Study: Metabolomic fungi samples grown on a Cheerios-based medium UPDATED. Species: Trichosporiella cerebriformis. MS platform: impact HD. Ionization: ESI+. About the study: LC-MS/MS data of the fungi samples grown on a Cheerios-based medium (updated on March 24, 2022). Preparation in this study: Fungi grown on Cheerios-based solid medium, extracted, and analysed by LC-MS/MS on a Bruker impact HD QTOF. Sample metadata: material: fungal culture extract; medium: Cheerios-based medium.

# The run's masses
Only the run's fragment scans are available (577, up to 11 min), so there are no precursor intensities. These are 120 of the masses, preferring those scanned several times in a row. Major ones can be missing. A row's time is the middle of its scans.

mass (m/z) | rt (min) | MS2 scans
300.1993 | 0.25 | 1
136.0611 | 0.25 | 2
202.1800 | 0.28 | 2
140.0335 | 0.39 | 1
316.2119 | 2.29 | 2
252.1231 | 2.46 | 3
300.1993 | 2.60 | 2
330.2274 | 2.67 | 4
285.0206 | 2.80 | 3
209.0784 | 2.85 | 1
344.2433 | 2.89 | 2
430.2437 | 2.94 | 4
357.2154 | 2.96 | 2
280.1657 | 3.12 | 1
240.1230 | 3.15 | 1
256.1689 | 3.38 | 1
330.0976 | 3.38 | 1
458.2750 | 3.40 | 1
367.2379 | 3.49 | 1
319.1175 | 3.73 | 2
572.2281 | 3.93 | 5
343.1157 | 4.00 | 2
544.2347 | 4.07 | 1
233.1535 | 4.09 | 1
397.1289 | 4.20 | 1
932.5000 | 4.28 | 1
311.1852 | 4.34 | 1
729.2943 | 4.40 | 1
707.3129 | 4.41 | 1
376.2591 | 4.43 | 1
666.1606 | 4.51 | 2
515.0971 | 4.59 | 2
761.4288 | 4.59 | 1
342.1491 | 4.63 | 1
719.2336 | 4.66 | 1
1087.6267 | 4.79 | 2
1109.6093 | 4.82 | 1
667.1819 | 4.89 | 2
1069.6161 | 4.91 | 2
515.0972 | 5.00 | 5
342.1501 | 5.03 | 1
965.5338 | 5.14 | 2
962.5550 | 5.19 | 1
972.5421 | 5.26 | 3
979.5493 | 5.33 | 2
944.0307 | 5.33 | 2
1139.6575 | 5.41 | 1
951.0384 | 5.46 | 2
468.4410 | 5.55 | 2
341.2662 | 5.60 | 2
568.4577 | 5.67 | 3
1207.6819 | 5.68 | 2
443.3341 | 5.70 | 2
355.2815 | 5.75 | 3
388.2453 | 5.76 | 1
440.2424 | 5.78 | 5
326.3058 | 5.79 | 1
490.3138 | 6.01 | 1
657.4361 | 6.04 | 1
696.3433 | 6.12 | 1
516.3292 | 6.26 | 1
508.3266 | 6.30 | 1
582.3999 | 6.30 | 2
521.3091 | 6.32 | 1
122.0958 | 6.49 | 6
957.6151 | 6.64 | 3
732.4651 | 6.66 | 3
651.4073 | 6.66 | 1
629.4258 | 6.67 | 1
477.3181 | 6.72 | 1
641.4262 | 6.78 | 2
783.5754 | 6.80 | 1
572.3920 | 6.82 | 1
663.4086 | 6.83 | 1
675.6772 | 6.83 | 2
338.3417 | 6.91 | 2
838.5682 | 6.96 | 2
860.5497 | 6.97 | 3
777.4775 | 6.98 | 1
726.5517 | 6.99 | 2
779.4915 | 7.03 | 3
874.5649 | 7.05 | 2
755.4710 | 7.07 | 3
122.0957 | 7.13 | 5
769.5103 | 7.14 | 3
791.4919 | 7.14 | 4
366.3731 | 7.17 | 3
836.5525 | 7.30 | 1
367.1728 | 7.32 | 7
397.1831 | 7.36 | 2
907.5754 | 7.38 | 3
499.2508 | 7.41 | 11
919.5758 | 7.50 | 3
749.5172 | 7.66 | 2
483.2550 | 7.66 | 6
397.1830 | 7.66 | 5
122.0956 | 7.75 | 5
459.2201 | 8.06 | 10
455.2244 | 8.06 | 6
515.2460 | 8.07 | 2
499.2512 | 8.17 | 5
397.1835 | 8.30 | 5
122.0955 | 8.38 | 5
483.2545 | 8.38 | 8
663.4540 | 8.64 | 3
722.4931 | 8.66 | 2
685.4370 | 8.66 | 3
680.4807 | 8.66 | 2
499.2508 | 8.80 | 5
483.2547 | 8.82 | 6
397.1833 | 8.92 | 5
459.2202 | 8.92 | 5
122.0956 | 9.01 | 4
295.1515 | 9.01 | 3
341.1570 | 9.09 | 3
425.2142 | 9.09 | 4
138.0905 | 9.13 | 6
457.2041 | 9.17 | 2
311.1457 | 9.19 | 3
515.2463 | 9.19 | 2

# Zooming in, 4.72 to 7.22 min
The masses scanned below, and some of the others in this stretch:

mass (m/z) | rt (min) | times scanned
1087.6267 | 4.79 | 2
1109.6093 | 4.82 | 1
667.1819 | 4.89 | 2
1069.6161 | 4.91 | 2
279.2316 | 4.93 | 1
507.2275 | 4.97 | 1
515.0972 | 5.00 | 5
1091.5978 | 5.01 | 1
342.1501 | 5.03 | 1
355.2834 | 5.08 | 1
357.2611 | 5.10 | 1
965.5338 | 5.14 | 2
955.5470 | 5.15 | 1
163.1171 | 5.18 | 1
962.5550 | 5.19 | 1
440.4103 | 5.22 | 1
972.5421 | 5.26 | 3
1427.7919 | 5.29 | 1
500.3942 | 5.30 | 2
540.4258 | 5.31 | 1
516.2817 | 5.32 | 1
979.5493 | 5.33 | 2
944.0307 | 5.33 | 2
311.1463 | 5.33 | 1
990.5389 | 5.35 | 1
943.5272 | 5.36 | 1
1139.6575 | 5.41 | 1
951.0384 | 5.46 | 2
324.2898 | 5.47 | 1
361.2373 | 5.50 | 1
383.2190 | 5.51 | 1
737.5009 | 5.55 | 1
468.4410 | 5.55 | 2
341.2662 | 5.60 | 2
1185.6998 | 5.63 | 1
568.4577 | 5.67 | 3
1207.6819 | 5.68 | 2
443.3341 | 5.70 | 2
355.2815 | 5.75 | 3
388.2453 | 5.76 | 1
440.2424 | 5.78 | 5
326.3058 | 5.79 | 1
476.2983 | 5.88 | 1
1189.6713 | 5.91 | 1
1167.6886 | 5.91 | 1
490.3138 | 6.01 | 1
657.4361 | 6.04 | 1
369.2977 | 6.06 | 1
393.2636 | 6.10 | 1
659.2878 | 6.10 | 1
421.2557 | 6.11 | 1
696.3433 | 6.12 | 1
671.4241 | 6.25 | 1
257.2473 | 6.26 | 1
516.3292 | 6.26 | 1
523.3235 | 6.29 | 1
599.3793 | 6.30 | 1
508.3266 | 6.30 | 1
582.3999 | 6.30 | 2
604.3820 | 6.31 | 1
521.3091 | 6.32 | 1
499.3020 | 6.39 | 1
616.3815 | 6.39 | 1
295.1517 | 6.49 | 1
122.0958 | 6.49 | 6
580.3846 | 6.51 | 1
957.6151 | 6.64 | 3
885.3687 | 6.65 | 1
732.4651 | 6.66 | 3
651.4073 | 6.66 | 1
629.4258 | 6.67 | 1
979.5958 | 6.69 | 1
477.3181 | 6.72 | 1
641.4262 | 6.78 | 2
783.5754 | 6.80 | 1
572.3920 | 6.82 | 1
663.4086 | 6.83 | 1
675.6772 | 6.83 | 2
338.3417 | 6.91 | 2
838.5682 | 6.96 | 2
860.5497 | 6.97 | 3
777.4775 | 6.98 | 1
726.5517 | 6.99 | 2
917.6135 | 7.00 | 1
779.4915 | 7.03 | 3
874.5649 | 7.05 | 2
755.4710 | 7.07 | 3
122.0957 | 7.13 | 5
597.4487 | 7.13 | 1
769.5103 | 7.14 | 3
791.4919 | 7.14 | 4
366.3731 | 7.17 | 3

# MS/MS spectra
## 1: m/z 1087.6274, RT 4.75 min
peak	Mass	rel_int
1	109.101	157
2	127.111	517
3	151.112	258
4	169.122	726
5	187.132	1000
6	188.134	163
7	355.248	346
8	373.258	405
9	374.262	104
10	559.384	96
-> Low-mass fragments fit 169.122 C10H17O2+, 151.112 C10H15O+, 109.101 C8H13+.

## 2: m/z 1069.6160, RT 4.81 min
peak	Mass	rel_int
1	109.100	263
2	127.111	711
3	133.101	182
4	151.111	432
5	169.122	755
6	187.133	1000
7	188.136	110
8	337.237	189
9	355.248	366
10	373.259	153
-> Low-mass fragments fit 169.122 C10H17O2+, 151.111 C10H15O+, 133.101 C10H13+, 127.111 C8H15O+.

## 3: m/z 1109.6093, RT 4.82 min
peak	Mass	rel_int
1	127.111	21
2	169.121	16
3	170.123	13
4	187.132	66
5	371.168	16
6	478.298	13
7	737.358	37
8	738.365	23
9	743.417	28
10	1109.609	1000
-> No annotation.

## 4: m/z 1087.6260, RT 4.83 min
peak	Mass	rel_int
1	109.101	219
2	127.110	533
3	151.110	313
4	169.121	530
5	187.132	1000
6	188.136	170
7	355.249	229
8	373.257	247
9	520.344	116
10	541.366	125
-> Low-mass fragments fit 109.101 C8H13+.

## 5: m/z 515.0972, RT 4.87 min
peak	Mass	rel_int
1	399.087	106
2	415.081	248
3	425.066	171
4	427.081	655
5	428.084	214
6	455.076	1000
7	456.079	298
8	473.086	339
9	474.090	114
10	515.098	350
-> C28H19O10+; most likely C28H18O10 as [M+H]+. No structure assigned. (p = 0.88).
Chance of each structure for C28H18O10 [M+H]+:
  CC(=O)OC1C2C(=O)c3c(C)cc(O)c4c3C1(COC4=O)C1=C2c2c(C)cc(O)c3c(=O)occ(c23)C1=O (in silico), p=0.06
  CC(=O)OC1C2C(=O)c3c(C)cc(O)c4c3C1(COC4=O)c1c2c2c(C)cc(=O)c3coc(O)c(c1=O)c23 (in silico), p=0.05
  other, p=0.89
Assigned peaks:
  m/z 399.087 C24H15O6+
  m/z 415.081 C24H15O7+
  m/z 425.066 C25H13O7+ (loss of C3H6O3)
  m/z 427.081 C25H15O7+ (loss of C3H4O3)
  m/z 455.076 C26H15O8+ (loss of C2H4O2)
  m/z 473.086 C26H17O9+ (loss of C2H2O)
  m/z 515.098 C28H19O10+ precursor

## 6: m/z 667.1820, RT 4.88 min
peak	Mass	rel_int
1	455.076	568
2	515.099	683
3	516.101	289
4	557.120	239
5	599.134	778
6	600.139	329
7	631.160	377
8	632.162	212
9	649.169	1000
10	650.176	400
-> Precursor loses H2O to 649.169, 2 H2O to 631.160.

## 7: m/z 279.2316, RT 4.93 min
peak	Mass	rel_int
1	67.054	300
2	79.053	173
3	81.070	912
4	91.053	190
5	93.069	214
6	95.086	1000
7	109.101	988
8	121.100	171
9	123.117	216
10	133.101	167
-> Likely the lipid FA 18:3 (C18H30O2, [M+H]+). (p = 0.79).
Assigned peaks:
  m/z 67.054 C5H7+
  m/z 81.070 C6H9+
  m/z 93.069 C7H9+
  m/z 95.086 C7H11+
  m/z 109.101 C8H13+
  m/z 121.100 C9H13+
  m/z 123.117 C9H15+
  m/z 133.101 C10H13+

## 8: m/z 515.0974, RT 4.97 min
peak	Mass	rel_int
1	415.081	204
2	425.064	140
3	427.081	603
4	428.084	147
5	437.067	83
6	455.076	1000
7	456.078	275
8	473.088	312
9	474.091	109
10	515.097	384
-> C28H19O10+; most likely C28H18O10 as [M+H]+. No structure assigned. (p = 0.88).
Chance of each structure for C28H18O10 [M+H]+:
  CC(=O)OC1C2C(=O)c3c(C)cc(O)c4c3C1(COC4=O)C1=C2c2c(C)cc(O)c3c(=O)occ(c23)C1=O (in silico), p=0.06
  CC(=O)OC1C2C(=O)c3c(C)cc(O)c4c3C1(COC4=O)c1c2c2c(C)cc(=O)c3coc(O)c(c1=O)c23 (in silico), p=0.05
  other, p=0.89
Assigned peaks:
  m/z 415.081 C24H15O7+
  m/z 425.064 C25H13O7+ (loss of C3H6O3)
  m/z 427.081 C25H15O7+ (loss of C3H4O3)
  m/z 455.076 C26H15O8+ (loss of C2H4O2)
  m/z 515.097 C28H19O10+ precursor

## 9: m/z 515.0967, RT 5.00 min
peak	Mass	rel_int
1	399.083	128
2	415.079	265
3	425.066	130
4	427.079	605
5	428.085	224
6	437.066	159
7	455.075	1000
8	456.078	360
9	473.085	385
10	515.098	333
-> C28H19O10+; most likely C28H18O10 as [M+H]+. No structure assigned. (p = 0.85).
Chance of each structure for C28H18O10 [M+H]+:
  CC(=O)OC1C2C(=O)c3c(C)cc(O)c4c3C1(COC4=O)C1=C2c2c(C)cc(O)c3c(=O)occ(c23)C1=O (in silico), p=0.06
  CC(=O)OC1C2C(=O)c3c(C)cc(O)c4c3C1(COC4=O)c1c2c2c(C)cc(=O)c3coc(O)c(c1=O)c23 (in silico), p=0.05
  other, p=0.89
Assigned peaks:
  m/z 415.079 C24H15O7+
  m/z 425.066 C25H13O7+ (loss of C3H6O3)
  m/z 427.079 C25H15O7+ (loss of C3H4O3)
  m/z 455.075 C26H15O8+ (loss of C2H4O2)
  m/z 473.085 C26H17O9+ (loss of C2H2O)
  m/z 515.098 C28H19O10+ precursor

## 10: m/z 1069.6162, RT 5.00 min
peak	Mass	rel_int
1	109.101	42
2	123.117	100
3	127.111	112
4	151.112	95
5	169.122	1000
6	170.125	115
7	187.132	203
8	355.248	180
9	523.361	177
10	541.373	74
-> Low-mass fragments fit 169.122 C10H17O2+, 151.112 C10H15O+, 127.111 C8H15O+, 123.117 C9H15+.

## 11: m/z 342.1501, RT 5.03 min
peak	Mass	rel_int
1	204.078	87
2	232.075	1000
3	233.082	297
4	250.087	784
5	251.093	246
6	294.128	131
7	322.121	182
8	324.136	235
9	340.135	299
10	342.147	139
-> C23H20NO2+; most likely C23H19NO2 as [M+H]+. No structure assigned. (p = 0.82).
Assigned peaks:
  m/z 232.075 C16H10NO+
  m/z 233.082 C16H11NO+•
  m/z 294.128 C22H16N+ (loss of CH4O2)
  m/z 324.136 C23H18NO+ (loss of H2O)
  m/z 342.147 C23H20NO2+ precursor

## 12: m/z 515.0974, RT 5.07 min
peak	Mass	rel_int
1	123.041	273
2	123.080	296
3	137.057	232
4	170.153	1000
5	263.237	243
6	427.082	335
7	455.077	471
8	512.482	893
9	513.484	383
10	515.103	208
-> Composition C28H19O10+; not identified further. A better scan would help confirm this. Some main peaks are unassigned, so the spectrum may be mixed.

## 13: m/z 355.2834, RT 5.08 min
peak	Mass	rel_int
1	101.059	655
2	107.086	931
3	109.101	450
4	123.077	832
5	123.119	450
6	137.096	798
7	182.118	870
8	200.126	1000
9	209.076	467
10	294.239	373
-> Composition C21H39O4+; not identified further. A better scan would help confirm this. Some main peaks are unassigned, so the spectrum may be mixed.

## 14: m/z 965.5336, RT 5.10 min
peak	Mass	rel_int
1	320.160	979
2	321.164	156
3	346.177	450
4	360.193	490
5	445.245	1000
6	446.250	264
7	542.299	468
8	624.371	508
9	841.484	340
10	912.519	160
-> Unknown.

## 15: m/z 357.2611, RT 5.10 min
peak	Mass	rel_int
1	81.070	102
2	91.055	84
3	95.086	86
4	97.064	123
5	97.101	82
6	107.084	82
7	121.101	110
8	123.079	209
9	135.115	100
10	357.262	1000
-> Low-mass fragments fit 121.101 C9H13+, 97.101 C7H13+, 95.086 C7H11+, 81.070 C6H9+.

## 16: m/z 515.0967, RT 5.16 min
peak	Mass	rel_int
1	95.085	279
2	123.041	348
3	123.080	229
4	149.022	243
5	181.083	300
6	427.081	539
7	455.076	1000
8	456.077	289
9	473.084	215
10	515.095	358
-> Composition C28H19O10+; not identified further. A better scan would help confirm this.

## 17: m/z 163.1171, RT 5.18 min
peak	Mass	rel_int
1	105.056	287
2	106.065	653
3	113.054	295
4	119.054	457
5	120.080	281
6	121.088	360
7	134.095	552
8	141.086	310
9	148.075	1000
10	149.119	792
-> No confident match or formula.

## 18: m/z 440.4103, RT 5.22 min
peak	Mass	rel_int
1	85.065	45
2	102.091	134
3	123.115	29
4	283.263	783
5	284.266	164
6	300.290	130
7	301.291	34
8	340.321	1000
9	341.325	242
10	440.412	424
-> C27H54NO3+; most likely C27H53NO3 as [M+H]+. No structure assigned.

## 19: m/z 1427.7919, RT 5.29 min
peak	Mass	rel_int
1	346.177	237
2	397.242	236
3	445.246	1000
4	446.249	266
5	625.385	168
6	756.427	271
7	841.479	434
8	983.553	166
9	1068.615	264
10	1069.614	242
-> No confident match or formula.

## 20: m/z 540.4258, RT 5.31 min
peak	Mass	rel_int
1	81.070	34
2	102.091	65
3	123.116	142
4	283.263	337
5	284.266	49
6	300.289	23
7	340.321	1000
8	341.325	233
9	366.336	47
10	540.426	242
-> C31H58NO6+; most likely C31H57NO6 as [M+H]+. No structure assigned. (p = 0.81).
Chance of each structure for C31H57NO6 [M+H]+:
  CCCCCCCCCCCCCCCC(=O)OCCN1C(C)(C)CC(OC(=O)CCC(=O)O)CC1(C)C (in silico), p=0.23
  other, p=0.77
Assigned peaks:
  m/z 102.091 C5H12NO+
  m/z 123.116 C9H15+
  m/z 283.263 C18H35O2+
  m/z 340.321 C21H42NO2+
  m/z 366.336 C23H44NO2+
  m/z 540.426 C31H58NO6+ precursor

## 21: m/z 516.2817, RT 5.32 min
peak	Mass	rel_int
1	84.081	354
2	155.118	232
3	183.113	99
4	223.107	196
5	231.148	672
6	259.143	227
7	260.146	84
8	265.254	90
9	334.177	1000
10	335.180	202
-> C26H38N5O6+; most likely C26H37N5O6 as [M+H]+. No structure assigned. (p = 0.88).
Assigned peaks:
  m/z 84.081 C5H10N+
  m/z 155.118 C8H15N2O+
  m/z 183.113 C9H15N2O2+
  m/z 223.107 C11H15N2O3+
  m/z 231.148 C14H19N2O+
  m/z 259.143 C15H19N2O2+

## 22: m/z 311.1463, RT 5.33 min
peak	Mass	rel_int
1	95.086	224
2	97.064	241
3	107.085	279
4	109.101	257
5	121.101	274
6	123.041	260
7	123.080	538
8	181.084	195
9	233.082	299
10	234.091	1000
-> Tentative composition C14H24NaO6+. (p = 0.69).
Assigned peaks:
  m/z 95.086 C7H11+
  m/z 97.064 C6H9O+
  m/z 107.085 C8H11+
  m/z 109.101 C8H13+
  m/z 121.101 C9H13+

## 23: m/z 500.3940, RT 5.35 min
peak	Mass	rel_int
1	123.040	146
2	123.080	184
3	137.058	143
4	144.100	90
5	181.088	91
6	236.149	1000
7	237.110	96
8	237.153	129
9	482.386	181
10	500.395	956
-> C28H54NO6+; most likely C28H53NO6 as [M+H]+. No structure assigned. (p = 0.73).
Assigned peaks:
  m/z 236.149 C10H22NO5+
  m/z 500.395 C28H54NO6+ precursor

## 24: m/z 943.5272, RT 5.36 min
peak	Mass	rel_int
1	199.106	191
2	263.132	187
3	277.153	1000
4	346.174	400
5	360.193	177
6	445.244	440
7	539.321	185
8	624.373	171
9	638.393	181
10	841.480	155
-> No annotation.

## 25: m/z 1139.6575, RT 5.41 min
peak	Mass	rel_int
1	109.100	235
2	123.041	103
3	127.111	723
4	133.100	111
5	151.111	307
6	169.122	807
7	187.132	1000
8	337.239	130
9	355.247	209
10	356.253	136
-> Low-mass fragments fit 169.122 C10H17O2+, 151.111 C10H15O+, 127.111 C8H15O+.

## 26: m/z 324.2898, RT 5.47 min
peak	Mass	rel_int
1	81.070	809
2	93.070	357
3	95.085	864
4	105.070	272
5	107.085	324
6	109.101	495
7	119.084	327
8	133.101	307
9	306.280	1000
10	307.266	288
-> Composition C20H38NO2+; not identified further. (p = 1.00).
Assigned peaks:
  m/z 81.070 C6H9+
  m/z 93.070 C7H9+
  m/z 95.085 C7H11+
  m/z 105.070 C8H9+
  m/z 107.085 C8H11+
  m/z 109.101 C8H13+
  m/z 119.084 C9H11+
  m/z 133.101 C10H13+

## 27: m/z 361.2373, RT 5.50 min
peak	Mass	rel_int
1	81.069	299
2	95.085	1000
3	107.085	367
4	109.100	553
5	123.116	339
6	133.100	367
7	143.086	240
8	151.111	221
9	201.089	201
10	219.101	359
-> C22H33O4+; most likely C22H32O4 as [M+H]+. No structure assigned. (p = 0.79).
Assigned peaks:
  m/z 81.069 C6H9+
  m/z 95.085 C7H11+
  m/z 107.085 C8H11+
  m/z 109.100 C8H13+
  m/z 123.116 C9H15+
  m/z 133.100 C10H13+
  m/z 143.086 C11H11+
  m/z 151.111 C10H15O+
  m/z 201.089 C13H13O2+
  m/z 219.101 C13H15O3+

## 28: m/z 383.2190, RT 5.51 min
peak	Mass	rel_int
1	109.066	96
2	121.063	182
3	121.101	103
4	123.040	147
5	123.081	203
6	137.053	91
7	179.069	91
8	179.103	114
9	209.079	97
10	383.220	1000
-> Comes out with scan 27, and the two masses fit one molecule, C22H32O4, as [M+H]+ there and [M+Na]+ here. From this scan alone: Low-mass fragments fit 121.101 C9H13+.

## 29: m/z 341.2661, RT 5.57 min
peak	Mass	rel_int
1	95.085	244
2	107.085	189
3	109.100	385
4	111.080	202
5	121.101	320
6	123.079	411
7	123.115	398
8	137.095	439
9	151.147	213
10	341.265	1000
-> Low-mass fragments fit 137.095 C9H13O+, 121.101 C9H13+, 111.080 C7H11O+, 107.085 C8H11+, 95.085 C7H11+.

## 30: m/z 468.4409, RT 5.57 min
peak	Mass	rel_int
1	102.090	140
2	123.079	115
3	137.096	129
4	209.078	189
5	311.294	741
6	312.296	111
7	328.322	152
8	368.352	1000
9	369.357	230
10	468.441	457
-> Composition C29H58NO3+; not identified further. (p = 0.92).
Assigned peaks:
  m/z 102.090 C5H12NO+
  m/z 137.096 C9H13O+
  m/z 311.294 C20H39O2+
  m/z 368.352 C23H46NO2+
  m/z 468.441 C29H58NO3+ precursor

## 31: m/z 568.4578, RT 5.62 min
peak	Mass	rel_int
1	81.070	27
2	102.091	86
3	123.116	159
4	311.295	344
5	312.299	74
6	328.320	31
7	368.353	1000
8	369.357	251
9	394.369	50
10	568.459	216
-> Tentative composition C33H62NO6+.

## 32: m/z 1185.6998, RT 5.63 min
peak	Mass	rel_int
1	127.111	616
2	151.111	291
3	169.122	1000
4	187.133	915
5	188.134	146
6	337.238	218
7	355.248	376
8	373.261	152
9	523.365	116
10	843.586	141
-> Low-mass fragments fit 169.122 C10H17O2+, 151.111 C10H15O+.

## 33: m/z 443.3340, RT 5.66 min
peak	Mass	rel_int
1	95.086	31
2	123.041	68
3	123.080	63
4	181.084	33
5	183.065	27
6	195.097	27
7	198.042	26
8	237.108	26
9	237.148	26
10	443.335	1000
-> Unassigned.

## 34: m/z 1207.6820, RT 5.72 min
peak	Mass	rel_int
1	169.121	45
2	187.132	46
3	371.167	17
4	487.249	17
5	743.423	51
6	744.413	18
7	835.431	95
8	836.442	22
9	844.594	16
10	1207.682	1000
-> Low-mass fragments fit 169.121 C10H17O2+.

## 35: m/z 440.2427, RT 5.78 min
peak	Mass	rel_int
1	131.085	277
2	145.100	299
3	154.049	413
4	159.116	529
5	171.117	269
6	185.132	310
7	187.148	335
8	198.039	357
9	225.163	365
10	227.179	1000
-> Tentative composition C26H34NO5+. (p = 0.78).
Assigned peaks:
  m/z 131.085 C10H11+
  m/z 145.100 C11H13+
  m/z 154.049 C7H8NO3+
  m/z 159.116 C12H15+
  m/z 171.117 C13H15+
  m/z 185.132 C14H17+
  m/z 187.148 C14H19+
  m/z 198.039 C8H8NO5+
  m/z 225.163 C17H21+
  m/z 227.179 C17H23+

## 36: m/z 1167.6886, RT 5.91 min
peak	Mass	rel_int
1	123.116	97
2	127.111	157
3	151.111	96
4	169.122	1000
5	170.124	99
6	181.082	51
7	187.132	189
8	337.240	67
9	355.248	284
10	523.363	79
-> Low-mass fragments fit 169.122 C10H17O2+, 151.111 C10H15O+, 123.116 C9H15+.

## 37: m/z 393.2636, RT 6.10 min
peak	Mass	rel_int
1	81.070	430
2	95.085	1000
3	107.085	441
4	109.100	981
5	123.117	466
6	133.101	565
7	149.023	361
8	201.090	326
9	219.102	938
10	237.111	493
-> C23H37O5+; most likely C23H36O5 as [M+H]+. No structure assigned. A better scan would help confirm this. (p = 0.70).
Assigned peaks:
  m/z 81.070 C6H9+
  m/z 95.085 C7H11+
  m/z 107.085 C8H11+
  m/z 109.100 C8H13+
  m/z 123.117 C9H15+
  m/z 133.101 C10H13+
  m/z 149.023 C8H5O3+
  m/z 201.090 C13H13O2+
  m/z 219.102 C13H15O3+
  m/z 237.111 C13H17O4+

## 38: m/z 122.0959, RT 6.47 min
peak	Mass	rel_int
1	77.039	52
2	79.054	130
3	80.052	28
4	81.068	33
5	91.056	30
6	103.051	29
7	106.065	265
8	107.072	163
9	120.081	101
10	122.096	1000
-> C8H12N+; most likely C8H11N as [M+H]+. No structure assigned. (p = 0.88).
Chance of each structure for C8H11N [M+H]+:
  2,4,6-Trimethylpyridine, Cc1cc(C)nc(C)c1, p=0.21
  3,5-Xylidine, Cc1cc(C)cc(N)c1, p=0.04
  2,3-Xylidine, Cc1cccc(N)c1C, p=0.03
  2,4-Dimethylaniline, Cc1ccc(N)c(C)c1, p=0.03
  other, p=0.69
Assigned peaks:
  m/z 79.054 C6H7+ (loss of C2H5N)
  m/z 106.065 C7H8N+ (loss of CH4)
  m/z 107.072 C7H9N+•
  m/z 122.096 C8H12N+ precursor

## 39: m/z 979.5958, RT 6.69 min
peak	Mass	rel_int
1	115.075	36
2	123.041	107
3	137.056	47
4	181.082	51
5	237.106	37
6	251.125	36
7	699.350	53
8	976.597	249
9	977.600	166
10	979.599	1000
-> Low-mass fragments fit 115.075 C6H11O2+.

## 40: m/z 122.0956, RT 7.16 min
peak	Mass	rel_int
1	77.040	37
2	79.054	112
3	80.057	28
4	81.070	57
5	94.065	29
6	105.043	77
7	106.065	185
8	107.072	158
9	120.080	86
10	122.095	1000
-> Composition C8H12N+; not identified further. (p = 0.92).
Assigned peaks:
  m/z 79.054 C6H7+ (loss of C2H5N)
  m/z 81.070 C6H9+ (loss of C2H3N)
  m/z 94.065 C6H8N+ (loss of C2H4)
  m/z 106.065 C7H8N+ (loss of CH4)
  m/z 107.072 C7H9N+•
  m/z 122.095 C8H12N+ precursor

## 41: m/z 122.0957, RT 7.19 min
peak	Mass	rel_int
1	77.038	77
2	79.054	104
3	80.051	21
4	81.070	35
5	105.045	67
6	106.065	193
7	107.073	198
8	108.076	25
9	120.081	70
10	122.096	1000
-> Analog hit: 3,5-Dimethylpyridine | Cc1cncc(C)c1 | [M+H]+ | delta +14.0157 | +CH2. That gives C8H11N ([M+H]+). Suggests one more CH2 (methylated form or homolog). Treat the relationship as a lead only.
Assigned peaks:
  m/z 77.038 C6H5+ (loss of C2H7N)
  m/z 79.054 C6H7+ (loss of C2H5N)
  m/z 81.070 C6H9+ (loss of C2H3N)
  m/z 106.065 C7H8N+ (loss of CH4)
  m/z 107.073 C7H9N+•
  m/z 122.096 C8H12N+ precursor

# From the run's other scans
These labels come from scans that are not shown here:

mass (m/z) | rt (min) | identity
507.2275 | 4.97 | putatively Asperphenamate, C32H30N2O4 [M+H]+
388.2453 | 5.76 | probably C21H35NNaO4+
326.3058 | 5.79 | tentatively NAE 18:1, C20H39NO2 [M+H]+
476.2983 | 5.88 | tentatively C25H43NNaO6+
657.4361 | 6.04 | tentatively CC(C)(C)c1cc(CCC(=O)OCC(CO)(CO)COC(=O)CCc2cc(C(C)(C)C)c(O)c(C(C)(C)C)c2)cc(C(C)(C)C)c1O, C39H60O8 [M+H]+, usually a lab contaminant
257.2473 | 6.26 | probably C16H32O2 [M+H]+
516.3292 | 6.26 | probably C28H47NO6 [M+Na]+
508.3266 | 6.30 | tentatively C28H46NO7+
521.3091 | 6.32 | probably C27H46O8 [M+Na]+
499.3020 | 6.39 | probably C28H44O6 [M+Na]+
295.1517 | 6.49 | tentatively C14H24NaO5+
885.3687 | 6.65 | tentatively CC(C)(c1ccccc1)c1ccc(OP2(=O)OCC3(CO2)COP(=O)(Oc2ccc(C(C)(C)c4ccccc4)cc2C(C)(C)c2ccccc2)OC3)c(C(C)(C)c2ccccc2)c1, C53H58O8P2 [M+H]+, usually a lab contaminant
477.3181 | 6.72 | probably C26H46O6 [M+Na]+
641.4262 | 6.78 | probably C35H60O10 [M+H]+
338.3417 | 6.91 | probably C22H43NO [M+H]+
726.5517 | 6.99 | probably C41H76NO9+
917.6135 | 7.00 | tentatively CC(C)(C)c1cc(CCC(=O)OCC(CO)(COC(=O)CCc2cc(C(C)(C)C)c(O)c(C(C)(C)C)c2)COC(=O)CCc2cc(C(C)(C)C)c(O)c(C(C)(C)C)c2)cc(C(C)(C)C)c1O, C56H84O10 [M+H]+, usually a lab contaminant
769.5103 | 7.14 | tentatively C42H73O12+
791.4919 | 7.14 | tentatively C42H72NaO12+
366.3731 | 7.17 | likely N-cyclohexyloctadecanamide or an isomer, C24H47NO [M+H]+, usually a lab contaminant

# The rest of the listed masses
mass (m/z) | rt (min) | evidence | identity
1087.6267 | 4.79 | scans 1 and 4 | not assigned
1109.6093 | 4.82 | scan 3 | not assigned
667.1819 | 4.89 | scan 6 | not assigned
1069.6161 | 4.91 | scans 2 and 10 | not assigned
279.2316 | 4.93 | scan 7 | likely FA 18:3, C18H30O2 [M+H]+
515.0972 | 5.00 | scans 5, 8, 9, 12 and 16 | probably C28H18O10 [M+H]+
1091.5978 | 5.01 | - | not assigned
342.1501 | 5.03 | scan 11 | probably C23H19NO2 [M+H]+
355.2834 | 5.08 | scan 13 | probably C21H39O4+ (the spectrum may be mixed)
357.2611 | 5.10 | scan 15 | not assigned
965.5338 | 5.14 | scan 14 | not assigned
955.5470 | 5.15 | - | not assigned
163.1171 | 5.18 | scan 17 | not assigned
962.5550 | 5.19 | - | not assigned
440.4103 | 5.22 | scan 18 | probably C27H53NO3 [M+H]+
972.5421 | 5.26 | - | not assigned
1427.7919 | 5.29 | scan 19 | not assigned
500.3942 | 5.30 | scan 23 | probably C28H53NO6 [M+H]+
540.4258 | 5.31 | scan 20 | probably C31H57NO6 [M+H]+
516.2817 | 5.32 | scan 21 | probably C26H37N5O6 [M+H]+
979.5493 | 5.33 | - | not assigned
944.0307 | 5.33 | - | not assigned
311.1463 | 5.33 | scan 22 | tentatively C14H24NaO6+
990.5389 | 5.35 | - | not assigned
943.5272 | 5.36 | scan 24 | not assigned
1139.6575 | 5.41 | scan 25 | not assigned
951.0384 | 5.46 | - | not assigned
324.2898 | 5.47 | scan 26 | C20H38NO2+
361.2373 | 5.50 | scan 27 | probably C22H32O4 [M+H]+
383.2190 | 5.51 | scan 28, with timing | probably [M+Na]+ of the molecule that gives 361.2373 (C22H32O4)
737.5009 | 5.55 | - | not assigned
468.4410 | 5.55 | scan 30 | C29H58NO3+
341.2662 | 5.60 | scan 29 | not assigned
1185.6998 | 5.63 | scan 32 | not assigned
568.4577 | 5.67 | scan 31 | tentatively C33H62NO6+
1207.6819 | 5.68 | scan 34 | not assigned
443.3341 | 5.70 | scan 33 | not assigned
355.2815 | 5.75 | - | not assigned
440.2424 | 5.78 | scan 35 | tentatively C26H34NO5+
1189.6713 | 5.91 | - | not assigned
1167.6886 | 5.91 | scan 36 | not assigned
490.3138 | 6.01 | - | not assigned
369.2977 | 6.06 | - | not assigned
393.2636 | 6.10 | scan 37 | probably C23H36O5 [M+H]+
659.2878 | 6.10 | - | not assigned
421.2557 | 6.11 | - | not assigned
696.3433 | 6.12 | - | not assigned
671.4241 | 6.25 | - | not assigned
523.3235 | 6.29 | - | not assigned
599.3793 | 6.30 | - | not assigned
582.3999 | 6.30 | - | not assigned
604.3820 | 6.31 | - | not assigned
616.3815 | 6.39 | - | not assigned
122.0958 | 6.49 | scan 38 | probably C8H11N [M+H]+
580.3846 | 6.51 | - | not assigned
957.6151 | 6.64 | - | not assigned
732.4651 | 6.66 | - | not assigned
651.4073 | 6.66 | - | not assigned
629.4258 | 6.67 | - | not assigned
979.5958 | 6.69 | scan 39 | not assigned
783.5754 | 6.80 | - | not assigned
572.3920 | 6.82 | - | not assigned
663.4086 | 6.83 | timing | probably [M+Na]+ of the molecule that gives 641.4262 (C35H60O10)
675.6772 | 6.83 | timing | probably [2M+H]+ of the molecule that gives 338.3417 (C22H43NO)
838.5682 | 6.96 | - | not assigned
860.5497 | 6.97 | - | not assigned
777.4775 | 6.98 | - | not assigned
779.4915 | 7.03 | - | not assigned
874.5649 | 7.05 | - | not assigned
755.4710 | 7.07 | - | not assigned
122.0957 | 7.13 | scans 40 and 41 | probably C8H11N [M+H]+
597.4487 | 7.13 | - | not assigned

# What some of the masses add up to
- At 5.50 min, 2 masses probably come from one molecule, C22H32O4: 361.2373 [M+H]+ and 383.2190 [M+Na]+.
- At 6.78 min, 2 masses probably come from one molecule, C35H60O10: 641.4262 [M+H]+ and 663.4086 [M+Na]+.
- At 6.91 min, 2 masses probably come from one molecule, C22H43NO: 338.3417 [M+H]+ and 675.6772 [2M+H]+.